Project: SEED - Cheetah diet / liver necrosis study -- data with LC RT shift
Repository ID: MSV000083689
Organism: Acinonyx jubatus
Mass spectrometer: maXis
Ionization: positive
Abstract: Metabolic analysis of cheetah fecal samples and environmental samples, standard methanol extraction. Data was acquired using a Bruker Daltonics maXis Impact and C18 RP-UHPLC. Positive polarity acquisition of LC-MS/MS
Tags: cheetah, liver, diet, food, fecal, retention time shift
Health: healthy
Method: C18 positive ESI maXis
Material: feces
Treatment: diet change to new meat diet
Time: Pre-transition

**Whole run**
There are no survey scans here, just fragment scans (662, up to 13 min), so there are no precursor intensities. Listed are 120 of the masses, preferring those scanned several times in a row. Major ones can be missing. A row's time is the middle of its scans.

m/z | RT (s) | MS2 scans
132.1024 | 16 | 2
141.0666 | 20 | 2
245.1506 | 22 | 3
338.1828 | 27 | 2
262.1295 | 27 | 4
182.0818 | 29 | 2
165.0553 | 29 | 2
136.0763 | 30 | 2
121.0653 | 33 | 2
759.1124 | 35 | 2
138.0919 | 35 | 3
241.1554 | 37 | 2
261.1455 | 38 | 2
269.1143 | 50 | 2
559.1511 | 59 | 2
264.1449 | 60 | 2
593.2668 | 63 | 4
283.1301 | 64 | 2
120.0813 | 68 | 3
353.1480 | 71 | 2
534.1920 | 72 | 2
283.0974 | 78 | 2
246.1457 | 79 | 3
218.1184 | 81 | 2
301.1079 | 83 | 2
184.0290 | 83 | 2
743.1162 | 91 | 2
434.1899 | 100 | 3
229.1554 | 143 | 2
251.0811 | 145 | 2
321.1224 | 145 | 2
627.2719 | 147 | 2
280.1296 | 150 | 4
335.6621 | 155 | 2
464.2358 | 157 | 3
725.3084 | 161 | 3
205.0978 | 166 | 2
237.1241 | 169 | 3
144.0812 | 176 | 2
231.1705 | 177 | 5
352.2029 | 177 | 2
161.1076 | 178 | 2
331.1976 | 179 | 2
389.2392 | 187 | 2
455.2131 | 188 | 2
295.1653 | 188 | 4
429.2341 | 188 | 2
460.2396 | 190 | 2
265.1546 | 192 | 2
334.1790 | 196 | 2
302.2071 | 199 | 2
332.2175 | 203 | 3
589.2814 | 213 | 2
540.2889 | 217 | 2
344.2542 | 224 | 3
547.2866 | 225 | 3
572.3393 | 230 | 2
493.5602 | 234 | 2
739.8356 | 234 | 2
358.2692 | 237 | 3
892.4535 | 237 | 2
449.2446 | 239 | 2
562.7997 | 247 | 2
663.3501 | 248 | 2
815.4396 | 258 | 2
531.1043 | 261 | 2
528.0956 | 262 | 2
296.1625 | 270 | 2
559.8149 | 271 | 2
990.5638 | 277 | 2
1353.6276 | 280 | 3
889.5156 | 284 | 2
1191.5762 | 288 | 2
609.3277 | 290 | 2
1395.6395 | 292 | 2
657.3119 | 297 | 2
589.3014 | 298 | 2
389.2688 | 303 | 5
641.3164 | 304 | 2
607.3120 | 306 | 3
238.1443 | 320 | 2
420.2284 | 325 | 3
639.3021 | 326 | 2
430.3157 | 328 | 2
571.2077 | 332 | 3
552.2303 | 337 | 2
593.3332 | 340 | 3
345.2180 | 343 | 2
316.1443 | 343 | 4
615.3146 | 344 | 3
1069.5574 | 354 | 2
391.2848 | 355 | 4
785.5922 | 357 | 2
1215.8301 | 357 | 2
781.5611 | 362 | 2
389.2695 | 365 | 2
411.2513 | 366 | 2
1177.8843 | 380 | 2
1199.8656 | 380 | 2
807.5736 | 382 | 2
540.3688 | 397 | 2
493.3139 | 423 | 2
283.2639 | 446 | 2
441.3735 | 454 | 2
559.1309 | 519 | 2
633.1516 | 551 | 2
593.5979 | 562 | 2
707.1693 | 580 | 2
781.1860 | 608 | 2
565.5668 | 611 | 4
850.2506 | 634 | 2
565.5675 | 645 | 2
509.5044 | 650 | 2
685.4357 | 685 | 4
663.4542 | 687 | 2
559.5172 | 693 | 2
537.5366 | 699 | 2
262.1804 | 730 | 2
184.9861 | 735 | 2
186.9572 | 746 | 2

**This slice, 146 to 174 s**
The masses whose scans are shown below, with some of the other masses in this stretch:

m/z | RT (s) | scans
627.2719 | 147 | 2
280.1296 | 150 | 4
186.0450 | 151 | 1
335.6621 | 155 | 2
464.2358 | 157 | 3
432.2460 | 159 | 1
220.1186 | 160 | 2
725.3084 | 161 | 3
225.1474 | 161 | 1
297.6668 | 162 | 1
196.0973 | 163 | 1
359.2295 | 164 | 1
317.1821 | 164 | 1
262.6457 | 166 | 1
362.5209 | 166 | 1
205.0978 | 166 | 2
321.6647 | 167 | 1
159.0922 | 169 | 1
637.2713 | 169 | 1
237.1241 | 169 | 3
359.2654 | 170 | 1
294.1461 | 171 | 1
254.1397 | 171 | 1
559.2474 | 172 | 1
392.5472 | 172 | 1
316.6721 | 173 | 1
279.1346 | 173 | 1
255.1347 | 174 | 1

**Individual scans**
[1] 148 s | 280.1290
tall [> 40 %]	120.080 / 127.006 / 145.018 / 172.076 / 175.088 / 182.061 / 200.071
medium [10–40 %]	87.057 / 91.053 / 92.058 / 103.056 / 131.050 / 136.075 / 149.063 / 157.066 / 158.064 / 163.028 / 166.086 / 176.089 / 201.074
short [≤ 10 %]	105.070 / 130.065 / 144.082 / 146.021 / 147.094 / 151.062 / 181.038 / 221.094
Likely asparaginyl-phenylalanine, NC(=O)CC(N)C(=O)NC(Cc1ccccc1)C(=O)O or a close isomer (C13H17N3O4, [M+H]+).
Assigned peaks: 221.094 = C11H13N2O3+ (loss of C2H5NO); 200.071 = C12H10NO2+; 182.061 = C12H8NO+; 175.088 = C10H11N2O+; 172.076 = C11H10NO+; 166.086 = C9H12NO2+; 163.028 = C8H5NO3+•; 157.066 = C11H9O+; 144.082 = C10H10N+; 136.075 = C8H10NO+; 131.050 = C9H7O+; 130.065 = C9H8N+; 120.080 = C8H10N+; 105.070 = C8H9+; 91.053 = C7H7+

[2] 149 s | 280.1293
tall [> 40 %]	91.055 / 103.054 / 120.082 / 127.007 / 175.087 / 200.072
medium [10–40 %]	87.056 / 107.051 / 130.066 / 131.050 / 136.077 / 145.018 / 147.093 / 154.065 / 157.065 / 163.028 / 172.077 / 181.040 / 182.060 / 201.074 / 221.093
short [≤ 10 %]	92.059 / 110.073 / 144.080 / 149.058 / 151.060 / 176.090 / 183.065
Likely asparaginyl-phenylalanine, NC(=O)CC(N)C(=O)NC(Cc1ccccc1)C(=O)O or a close isomer (C13H17N3O4, [M+H]+).
Assigned peaks: 221.093 = C11H13N2O3+ (loss of C2H5NO); 200.072 = C12H10NO2+; 182.060 = C12H8NO+; 175.087 = C10H11N2O+; 172.077 = C11H10NO+; 157.065 = C11H9O+; 154.065 = C11H8N+; 147.093 = C9H11N2+; 144.080 = C10H10N+; 136.077 = C8H10NO+; 131.050 = C9H7O+; 130.066 = C9H8N+; 120.082 = C8H10N+; 103.054 = C8H7+; 91.055 = C7H7+; 87.056 = C3H7N2O+

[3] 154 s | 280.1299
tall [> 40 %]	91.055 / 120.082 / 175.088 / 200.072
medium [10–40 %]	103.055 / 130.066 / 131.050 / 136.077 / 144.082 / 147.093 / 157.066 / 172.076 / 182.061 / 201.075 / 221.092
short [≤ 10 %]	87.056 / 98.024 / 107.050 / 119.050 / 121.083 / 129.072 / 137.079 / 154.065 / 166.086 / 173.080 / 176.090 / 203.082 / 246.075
C13H17N3O4, [M+H]+: asparaginyl-phenylalanine or an isomer (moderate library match). NC(=O)CC(N)C(=O)NC(Cc1ccccc1)C(=O)O.
Assigned peaks: 221.092 = C11H13N2O3+ (loss of C2H5NO); 200.072 = C12H10NO2+; 182.061 = C12H8NO+; 175.088 = C10H11N2O+; 172.076 = C11H10NO+; 166.086 = C9H12NO2+; 157.066 = C11H9O+; 147.093 = C9H11N2+; 131.050 = C9H7O+; 130.066 = C9H8N+; 120.082 = C8H10N+; 107.050 = C7H7O+; 103.055 = C8H7+; 91.055 = C7H7+; 87.056 = C3H7N2O+

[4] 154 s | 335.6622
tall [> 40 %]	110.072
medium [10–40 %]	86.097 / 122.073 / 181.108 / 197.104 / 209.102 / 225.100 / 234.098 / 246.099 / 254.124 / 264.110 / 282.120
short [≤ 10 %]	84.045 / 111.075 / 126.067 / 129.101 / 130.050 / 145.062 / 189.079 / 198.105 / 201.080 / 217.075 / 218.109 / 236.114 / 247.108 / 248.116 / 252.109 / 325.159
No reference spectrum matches. Formula: undetermined. Low-mass fragments fit 130.050 C5H8NO3+, 86.097 C5H12N+, 84.045 C4H6NO+. Commonly read as 86.097 (leucine or isoleucine immonium), though other structures fit.

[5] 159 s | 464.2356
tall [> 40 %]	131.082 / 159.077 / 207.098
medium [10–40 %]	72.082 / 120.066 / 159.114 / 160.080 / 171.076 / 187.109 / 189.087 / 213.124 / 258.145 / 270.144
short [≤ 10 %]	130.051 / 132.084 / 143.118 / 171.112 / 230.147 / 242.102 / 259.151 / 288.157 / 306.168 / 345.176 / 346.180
Likely formula C18H33N5O9 ([M+H]+, ion C18H34N5O9+).
Assigned peaks: 345.176 = C14H25N4O6+; 306.168 = C12H24N3O6+; 270.144 = C12H20N3O4+; 258.145 = C11H20N3O4+; 213.124 = C10H17N2O3+; 207.098 = C7H15N2O5+; 189.087 = C7H13N2O4+; 187.109 = C8H15N2O3+; 159.114 = C7H15N2O2+; 159.077 = C6H11N2O3+; 143.118 = C7H15N2O+; 131.082 = C5H11N2O2+; 130.051 = C5H8NO3+; 120.066 = C4H10NO3+; 72.082 = C4H10N+
Candidates for C18H33N5O9 [M+H]+, with the chance of each: CC(NC(=O)C(N)CO)C(=O)NC(C(=O)NC(CO)C(=O)NC(C(=O)O)C(C)O)C(C)C (in silico) (0.21); other (0.79)

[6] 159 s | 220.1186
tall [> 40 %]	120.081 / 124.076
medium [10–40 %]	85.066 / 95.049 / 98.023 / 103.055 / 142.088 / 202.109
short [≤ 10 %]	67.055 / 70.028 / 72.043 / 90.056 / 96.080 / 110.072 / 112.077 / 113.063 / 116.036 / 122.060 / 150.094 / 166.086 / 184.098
Likely pantothenic acid, CC(C)(CO)C(O)C(=O)NCCC(=O)O (C9H17NO5, [M+H]+).
Assigned peaks: 202.109 = C9H16NO4+ (loss of H2O); 184.098 = C9H14NO3+ (loss of 2 H2O); 124.076 = C7H10NO+; 122.060 = C7H8NO+; 120.081 = C8H10N+; 112.077 = C6H10NO+; 103.055 = C8H7+; 98.023 = C4H4NO2+; 96.080 = C6H10N+; 95.049 = C6H7O+; 90.056 = C3H8NO2+; 85.066 = C5H9O+; 67.055 = C5H7+
Candidates for C9H17NO5 [M+H]+, with the chance of each: pantothenic acid, CC(C)(CO)C(O)C(=O)NCCC(=O)O (0.88); other (0.12)

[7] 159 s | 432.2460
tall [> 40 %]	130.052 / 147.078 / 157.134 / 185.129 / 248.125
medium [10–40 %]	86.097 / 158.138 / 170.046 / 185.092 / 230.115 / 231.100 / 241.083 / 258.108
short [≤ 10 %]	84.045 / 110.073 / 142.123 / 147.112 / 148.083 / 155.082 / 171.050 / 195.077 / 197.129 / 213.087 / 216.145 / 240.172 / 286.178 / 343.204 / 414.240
Likely formula C18H33N5O7 ([M+H]+, ion C18H34N5O7+). Likely class: Polypeptides.
Assigned peaks: 286.178 = C13H24N3O4+; 258.108 = C10H16N3O5+; 248.125 = C9H18N3O5+; 241.083 = C10H13N2O5+; 240.172 = C12H22N3O2+; 231.100 = C9H15N2O5+; 230.115 = C9H16N3O4+; 213.087 = C9H13N2O4+; 197.129 = C10H17N2O2+; 195.077 = C9H11N2O3+; 185.129 = C9H17N2O2+; 185.092 = C8H13N2O3+; 157.134 = C8H17N2O+; 155.082 = C7H11N2O2+; 147.078 = C5H11N2O3+; 142.123 = C8H16NO+; 86.097 = C5H12N+; 84.045 = C4H6NO+
Candidates for C18H33N5O7 [M+H]+, with the chance of each: Ala-Leu-Thr-Gln, CC(C)CC(NC(=O)C(C)N)C(=O)NC(C(=O)NC(CCC(N)=O)C(=O)O)C(C)O (0.16); CCC(C)C(NC(=O)C(C)N)C(=O)NC(C(=O)NC(CCC(N)=O)C(=O)O)C(C)O (in silico) (0.08); other (0.76)

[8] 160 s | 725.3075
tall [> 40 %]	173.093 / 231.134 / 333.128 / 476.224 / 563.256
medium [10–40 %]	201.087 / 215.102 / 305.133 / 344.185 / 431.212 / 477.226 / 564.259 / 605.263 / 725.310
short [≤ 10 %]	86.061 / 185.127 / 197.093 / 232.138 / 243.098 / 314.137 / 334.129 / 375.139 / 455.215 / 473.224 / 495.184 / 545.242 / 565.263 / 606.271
Tentative composition C29H49N4O17+.
Assigned peaks: 725.310 = C29H49N4O17+ precursor; 606.271 = C22H44N3O16+; 545.242 = C22H41O15+; 476.224 = C20H34N3O10+; 431.212 = C17H35O12+; 243.098 = C10H15N2O5+; 231.134 = C10H19N2O4+; 215.102 = C9H15N2O4+; 201.087 = C8H13N2O4+; 197.093 = C9H13N2O3+; 173.093 = C7H13N2O3+; 86.061 = C4H8NO+

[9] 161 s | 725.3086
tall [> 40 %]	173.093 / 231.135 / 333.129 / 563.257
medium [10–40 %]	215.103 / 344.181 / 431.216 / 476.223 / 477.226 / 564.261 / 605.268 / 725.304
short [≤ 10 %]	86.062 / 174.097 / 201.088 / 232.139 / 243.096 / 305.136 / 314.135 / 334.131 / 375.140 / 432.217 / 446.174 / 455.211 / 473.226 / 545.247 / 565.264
Tentative composition C29H49N4O17+.
Assigned peaks: 725.304 = C29H49N4O17+ precursor; 344.181 = C15H26N3O6+; 305.136 = C12H21N2O7+; 231.135 = C10H19N2O4+; 215.103 = C9H15N2O4+; 201.088 = C8H13N2O4+; 173.093 = C7H13N2O3+

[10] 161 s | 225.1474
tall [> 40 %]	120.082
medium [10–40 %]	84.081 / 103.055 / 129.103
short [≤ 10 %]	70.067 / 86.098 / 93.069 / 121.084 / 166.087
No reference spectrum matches. Formula: undetermined.

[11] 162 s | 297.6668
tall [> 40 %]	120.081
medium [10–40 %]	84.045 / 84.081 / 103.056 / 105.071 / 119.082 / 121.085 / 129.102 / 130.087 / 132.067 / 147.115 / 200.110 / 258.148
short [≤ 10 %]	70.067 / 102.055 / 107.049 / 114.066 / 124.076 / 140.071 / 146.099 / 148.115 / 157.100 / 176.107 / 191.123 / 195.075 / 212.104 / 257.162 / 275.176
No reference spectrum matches. Formula: undetermined. Low-mass fragments fit 84.081 C5H10N+, 84.045 C4H6NO+. Commonly read as 84.081 (lysine or pipecolate immonium), though other structures fit.

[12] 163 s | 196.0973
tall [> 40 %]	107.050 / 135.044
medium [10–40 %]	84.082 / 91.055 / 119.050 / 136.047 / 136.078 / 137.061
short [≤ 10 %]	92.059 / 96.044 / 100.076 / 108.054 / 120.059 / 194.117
Likely formula C10H13NO3 ([M+H]+, ion C10H14NO3+).
Assigned peaks: 137.061 = C8H9O2+ (loss of C2H5NO); 135.044 = C8H7O2+ (loss of C2H7NO); 119.050 = C8H7O+ (loss of C2H7NO2); 107.050 = C7H7O+ (loss of C3H7NO2); 100.076 = C5H10NO+ (loss of C5H4O2); 96.044 = C5H6NO+; 91.055 = C7H7+; 84.082 = C5H10N+
Candidates for C10H13NO3 [M+H]+, with the chance of each: N-Acetyldopamine, CC(=O)NCCc1ccc(O)c(O)c1 (0.35); Tyrosine methyl ester, COC(=O)C(N)Cc1ccc(O)cc1 (0.03); other (0.62)

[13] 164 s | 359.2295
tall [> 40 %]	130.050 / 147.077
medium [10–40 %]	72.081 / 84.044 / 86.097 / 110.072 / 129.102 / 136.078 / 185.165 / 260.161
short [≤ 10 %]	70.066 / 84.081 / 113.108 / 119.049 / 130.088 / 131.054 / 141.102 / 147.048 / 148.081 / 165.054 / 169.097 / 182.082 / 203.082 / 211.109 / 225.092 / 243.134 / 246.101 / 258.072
Likely formula C16H30N4O5 ([M+H]+, ion C16H31N4O5+). Likely class: Polypeptides.
Assigned peaks: 260.161 = C11H22N3O4+ (loss of C5H9NO); 243.134 = C11H19N2O4+; 211.109 = C10H15N2O3+; 185.165 = C10H21N2O+; 182.082 = C9H12NO3+; 169.097 = C8H13N2O2+; 147.077 = C5H11N2O3+; 141.102 = C7H13N2O+; 130.050 = C5H8NO3+; 129.102 = C6H13N2O+; 113.108 = C6H13N2+; 110.072 = C5H8N3+; 86.097 = C5H12N+; 84.081 = C5H10N+; 84.044 = C4H6NO+; 72.081 = C4H10N+; 70.066 = C4H8N+

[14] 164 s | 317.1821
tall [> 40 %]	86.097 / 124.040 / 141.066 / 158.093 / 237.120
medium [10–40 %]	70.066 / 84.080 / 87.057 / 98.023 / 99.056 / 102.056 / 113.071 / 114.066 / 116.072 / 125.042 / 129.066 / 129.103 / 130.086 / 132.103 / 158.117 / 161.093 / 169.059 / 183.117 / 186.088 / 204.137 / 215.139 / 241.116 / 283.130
Likely formula C13H24N4O5 ([M+H]+, ion C13H25N4O5+).
Assigned peaks: 237.120 = C7H17N4O5+ (loss of C6H8); 215.139 = C10H19N2O3+; 186.088 = C7H12N3O3+; 161.093 = C6H13N2O3+; 158.117 = C8H16NO2+; 158.093 = C6H12N3O2+; 141.066 = C6H9N2O2+; 132.103 = C6H14NO2+; 129.103 = C6H13N2O+; 129.066 = C5H9N2O2+; 124.040 = C6H6NO2+; 116.072 = C5H10NO2+; 114.066 = C4H8N3O+; 113.071 = C5H9N2O+; 102.056 = C4H8NO2+; 99.056 = C4H7N2O+; 86.097 = C5H12N+; 70.066 = C4H8N+
Candidates for C13H24N4O5 [M+H]+, with the chance of each: Asn-Ala-Leu, CC(C)CC(NC(=O)C(C)NC(=O)C(N)CC(N)=O)C(=O)O (0.18); Asn-Ala-Ile, CCC(C)C(NC(=O)C(C)NC(=O)C(N)CC(N)=O)C(=O)O (0.11); other (0.71)

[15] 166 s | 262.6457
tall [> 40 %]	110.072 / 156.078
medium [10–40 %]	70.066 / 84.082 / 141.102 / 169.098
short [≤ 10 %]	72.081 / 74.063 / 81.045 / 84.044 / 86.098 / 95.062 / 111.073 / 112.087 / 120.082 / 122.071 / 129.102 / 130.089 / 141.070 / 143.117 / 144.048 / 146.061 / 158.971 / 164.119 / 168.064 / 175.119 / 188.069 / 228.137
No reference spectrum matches. Formula: undetermined.

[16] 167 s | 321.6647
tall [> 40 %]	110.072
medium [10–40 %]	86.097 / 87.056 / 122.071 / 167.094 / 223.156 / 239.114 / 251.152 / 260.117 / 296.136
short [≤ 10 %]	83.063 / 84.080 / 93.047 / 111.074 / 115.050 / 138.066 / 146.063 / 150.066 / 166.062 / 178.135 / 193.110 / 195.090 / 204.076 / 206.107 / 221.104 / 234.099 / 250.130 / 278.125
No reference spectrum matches. Formula: undetermined. Low-mass fragments fit 87.056 C3H7N2O+, 86.097 C5H12N+.

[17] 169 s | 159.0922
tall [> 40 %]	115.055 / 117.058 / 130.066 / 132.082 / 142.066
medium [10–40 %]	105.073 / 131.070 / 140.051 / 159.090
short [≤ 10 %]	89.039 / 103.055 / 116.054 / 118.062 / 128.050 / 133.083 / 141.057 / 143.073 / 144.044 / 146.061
Likely formula C10H10N2 ([M+H]+, ion C10H11N2+). Likely class: Indoles and derivatives.
Assigned peaks: 142.066 = C10H8N+ (loss of NH3); 130.066 = C9H8N+ (loss of CH3N); 128.050 = C9H6N+ (loss of CH5N); 117.058 = C8H7N+•; 115.055 = C9H7+ (loss of CH4N2); 103.055 = C8H7+ (loss of C2H4N2); 89.039 = C7H5+ (loss of C3H6N2)
Candidates for C10H10N2 [M+H]+, with the chance of each: 1,2,3,4-tetrahydropyrrolo[2,3-b]indole, c1ccc2c3c([nH]c2c1)NCC3 (0.39); 3-(aziridin-2-yl)-1H-indole, c1ccc2c(C3CN3)c[nH]c2c1 (0.10); 2-(1H-indol-3-yl)ethanimine, N=CCc1c[nH]c2ccccc12 (0.06); other (0.45)

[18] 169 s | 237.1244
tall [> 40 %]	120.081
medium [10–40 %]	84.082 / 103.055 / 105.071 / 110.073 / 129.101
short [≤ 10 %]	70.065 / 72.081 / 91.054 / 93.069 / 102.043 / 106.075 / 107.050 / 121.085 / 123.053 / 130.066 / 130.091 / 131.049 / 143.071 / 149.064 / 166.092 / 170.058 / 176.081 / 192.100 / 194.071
Likely formula C12H16N2O3 ([M+H]+, ion C12H17N2O3+). Likely class: Carboxylic acids and derivatives.
Assigned peaks: 143.071 = C7H11O3+ (loss of C5H6N2); 131.049 = C9H7O+; 130.066 = C9H8N+; 120.081 = C8H10N+; 107.050 = C7H7O+; 105.071 = C8H9+; 103.055 = C8H7+; 91.054 = C7H7+; 84.082 = C5H10N+; 72.081 = C4H10N+; 70.065 = C4H8N+
Candidates for C12H16N2O3 [M+H]+, with the chance of each: beta-Ala-Phe, NCCC(=O)NC(Cc1ccccc1)C(=O)O (0.07); Ala-phe, CC(N)C(=O)NC(Cc1ccccc1)C(=O)O (0.06); other (0.87)

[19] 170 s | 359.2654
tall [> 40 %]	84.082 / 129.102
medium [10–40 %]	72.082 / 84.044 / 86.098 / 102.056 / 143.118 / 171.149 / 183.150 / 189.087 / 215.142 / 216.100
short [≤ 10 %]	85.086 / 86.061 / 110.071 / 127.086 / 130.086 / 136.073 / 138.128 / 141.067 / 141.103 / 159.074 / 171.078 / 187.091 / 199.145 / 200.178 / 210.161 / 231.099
Likely formula C17H34N4O4 ([M+H]+, ion C17H35N4O4+).
Assigned peaks: 210.161 = C11H20N3O+; 199.145 = C10H19N2O2+; 189.087 = C7H13N2O4+; 183.150 = C10H19N2O+; 171.149 = C9H19N2O+; 171.078 = C7H11N2O3+; 143.118 = C7H15N2O+; 141.103 = C7H13N2O+; 141.067 = C6H9N2O2+; 138.128 = C9H16N+; 129.102 = C6H13N2O+; 110.071 = C5H8N3+; 102.056 = C4H8NO2+; 86.098 = C5H12N+; 86.061 = C4H8NO+; 84.082 = C5H10N+; 84.044 = C4H6NO+
Candidates for C17H34N4O4 [M+H]+, with the chance of each: Lys-Val-Ile, CCC(C)C(NC(=O)C(NC(=O)C(N)CCCCN)C(C)C)C(=O)O (0.10); other (0.90)

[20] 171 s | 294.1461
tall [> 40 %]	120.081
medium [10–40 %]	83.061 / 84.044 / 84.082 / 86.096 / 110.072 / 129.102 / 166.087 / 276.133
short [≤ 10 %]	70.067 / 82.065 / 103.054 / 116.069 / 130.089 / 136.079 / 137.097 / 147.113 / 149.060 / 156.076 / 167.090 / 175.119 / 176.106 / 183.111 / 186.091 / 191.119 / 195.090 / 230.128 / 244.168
Likely Gln-Phe, NC(=O)CCC(N)C(=O)NC(Cc1ccccc1)C(=O)O or a close isomer (C14H19N3O4, [M+H]+). Likely class: Carboxylic acids and derivatives.
Assigned peaks: 230.128 = C13H16N3O+ (loss of CH2O2 + H2O); 191.119 = C11H15N2O+; 166.087 = C9H12NO2+; 149.060 = C9H9O2+; 147.113 = C6H15N2O2+; 137.097 = C9H13O+; 129.102 = C6H13N2O+; 120.081 = C8H10N+; 110.072 = C5H8N3+; 103.054 = C8H7+; 86.096 = C5H12N+; 84.044 = C4H6NO+; 83.061 = C4H7N2+; 82.065 = C5H8N+

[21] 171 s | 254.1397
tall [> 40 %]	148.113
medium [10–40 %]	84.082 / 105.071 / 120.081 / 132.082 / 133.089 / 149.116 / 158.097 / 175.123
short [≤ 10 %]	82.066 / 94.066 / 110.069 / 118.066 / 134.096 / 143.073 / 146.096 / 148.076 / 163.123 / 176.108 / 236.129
Likely formula C13H19NO4 ([M+H]+, ion C13H20NO4+).
Assigned peaks: 236.129 = C13H18NO3+ (loss of H2O); 176.108 = C11H14NO+ (loss of C2H6O3); 158.097 = C11H12N+; 148.113 = C10H14N+; 146.096 = C10H12N+; 133.089 = C9H11N+•; 132.082 = C9H10N+; 120.081 = C8H10N+; 105.071 = C8H9+; 94.066 = C6H8N+; 84.082 = C5H10N+; 82.066 = C5H8N+

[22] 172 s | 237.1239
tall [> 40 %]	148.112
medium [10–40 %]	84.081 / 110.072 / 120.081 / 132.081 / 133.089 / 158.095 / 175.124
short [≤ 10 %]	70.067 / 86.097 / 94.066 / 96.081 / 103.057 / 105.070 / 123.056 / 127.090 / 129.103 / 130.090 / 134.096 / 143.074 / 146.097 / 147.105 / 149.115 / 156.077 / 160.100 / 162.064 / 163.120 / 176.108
Ion formula C12H17N2O3+; adduct and structure open.
Assigned peaks: 176.108 = C11H14NO+ (loss of CH3NO2); 175.124 = C11H15N2+ (loss of CH2O3); 148.112 = C10H14N+ (loss of C2H3NO3); 146.097 = C10H12N+ (loss of C2H5NO3); 134.096 = C9H12N+; 132.081 = C9H10N+; 129.103 = C6H13N2O+; 123.056 = C6H7N2O+; 120.081 = C8H10N+; 105.070 = C8H9+; 96.081 = C6H10N+; 94.066 = C6H8N+; 86.097 = C5H12N+; 84.081 = C5H10N+

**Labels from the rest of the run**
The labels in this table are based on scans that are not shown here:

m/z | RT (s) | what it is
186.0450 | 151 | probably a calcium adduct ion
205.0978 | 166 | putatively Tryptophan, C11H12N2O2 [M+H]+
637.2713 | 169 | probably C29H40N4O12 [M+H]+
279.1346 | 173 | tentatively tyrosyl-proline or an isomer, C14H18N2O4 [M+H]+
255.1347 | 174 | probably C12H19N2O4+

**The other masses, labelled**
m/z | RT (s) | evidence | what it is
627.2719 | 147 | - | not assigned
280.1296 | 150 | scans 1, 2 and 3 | likely asparaginyl-phenylalanine or an isomer, C13H17N3O4 [M+H]+
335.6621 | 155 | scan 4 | not assigned
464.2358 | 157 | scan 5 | probably C18H33N5O9 [M+H]+
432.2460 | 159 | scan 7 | probably C18H33N5O7 [M+H]+
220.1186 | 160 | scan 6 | likely pantothenic acid, C9H17NO5 [M+H]+
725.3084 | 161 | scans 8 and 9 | tentatively C29H49N4O17+
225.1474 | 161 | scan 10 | not assigned
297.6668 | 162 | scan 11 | not assigned
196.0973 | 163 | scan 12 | probably C10H13NO3 [M+H]+
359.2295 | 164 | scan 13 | probably C16H30N4O5 [M+H]+
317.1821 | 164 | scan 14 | probably C13H24N4O5 [M+H]+
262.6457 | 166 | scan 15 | not assigned
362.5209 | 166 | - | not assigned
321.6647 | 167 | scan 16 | not assigned
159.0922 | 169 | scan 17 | probably C10H10N2 [M+H]+
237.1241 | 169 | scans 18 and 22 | probably C12H16N2O3 [M+H]+
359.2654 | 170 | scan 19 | probably C17H34N4O4 [M+H]+
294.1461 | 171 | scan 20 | likely Gln-Phe or an isomer, C14H19N3O4 [M+H]+
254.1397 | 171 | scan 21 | probably C13H19NO4 [M+H]+
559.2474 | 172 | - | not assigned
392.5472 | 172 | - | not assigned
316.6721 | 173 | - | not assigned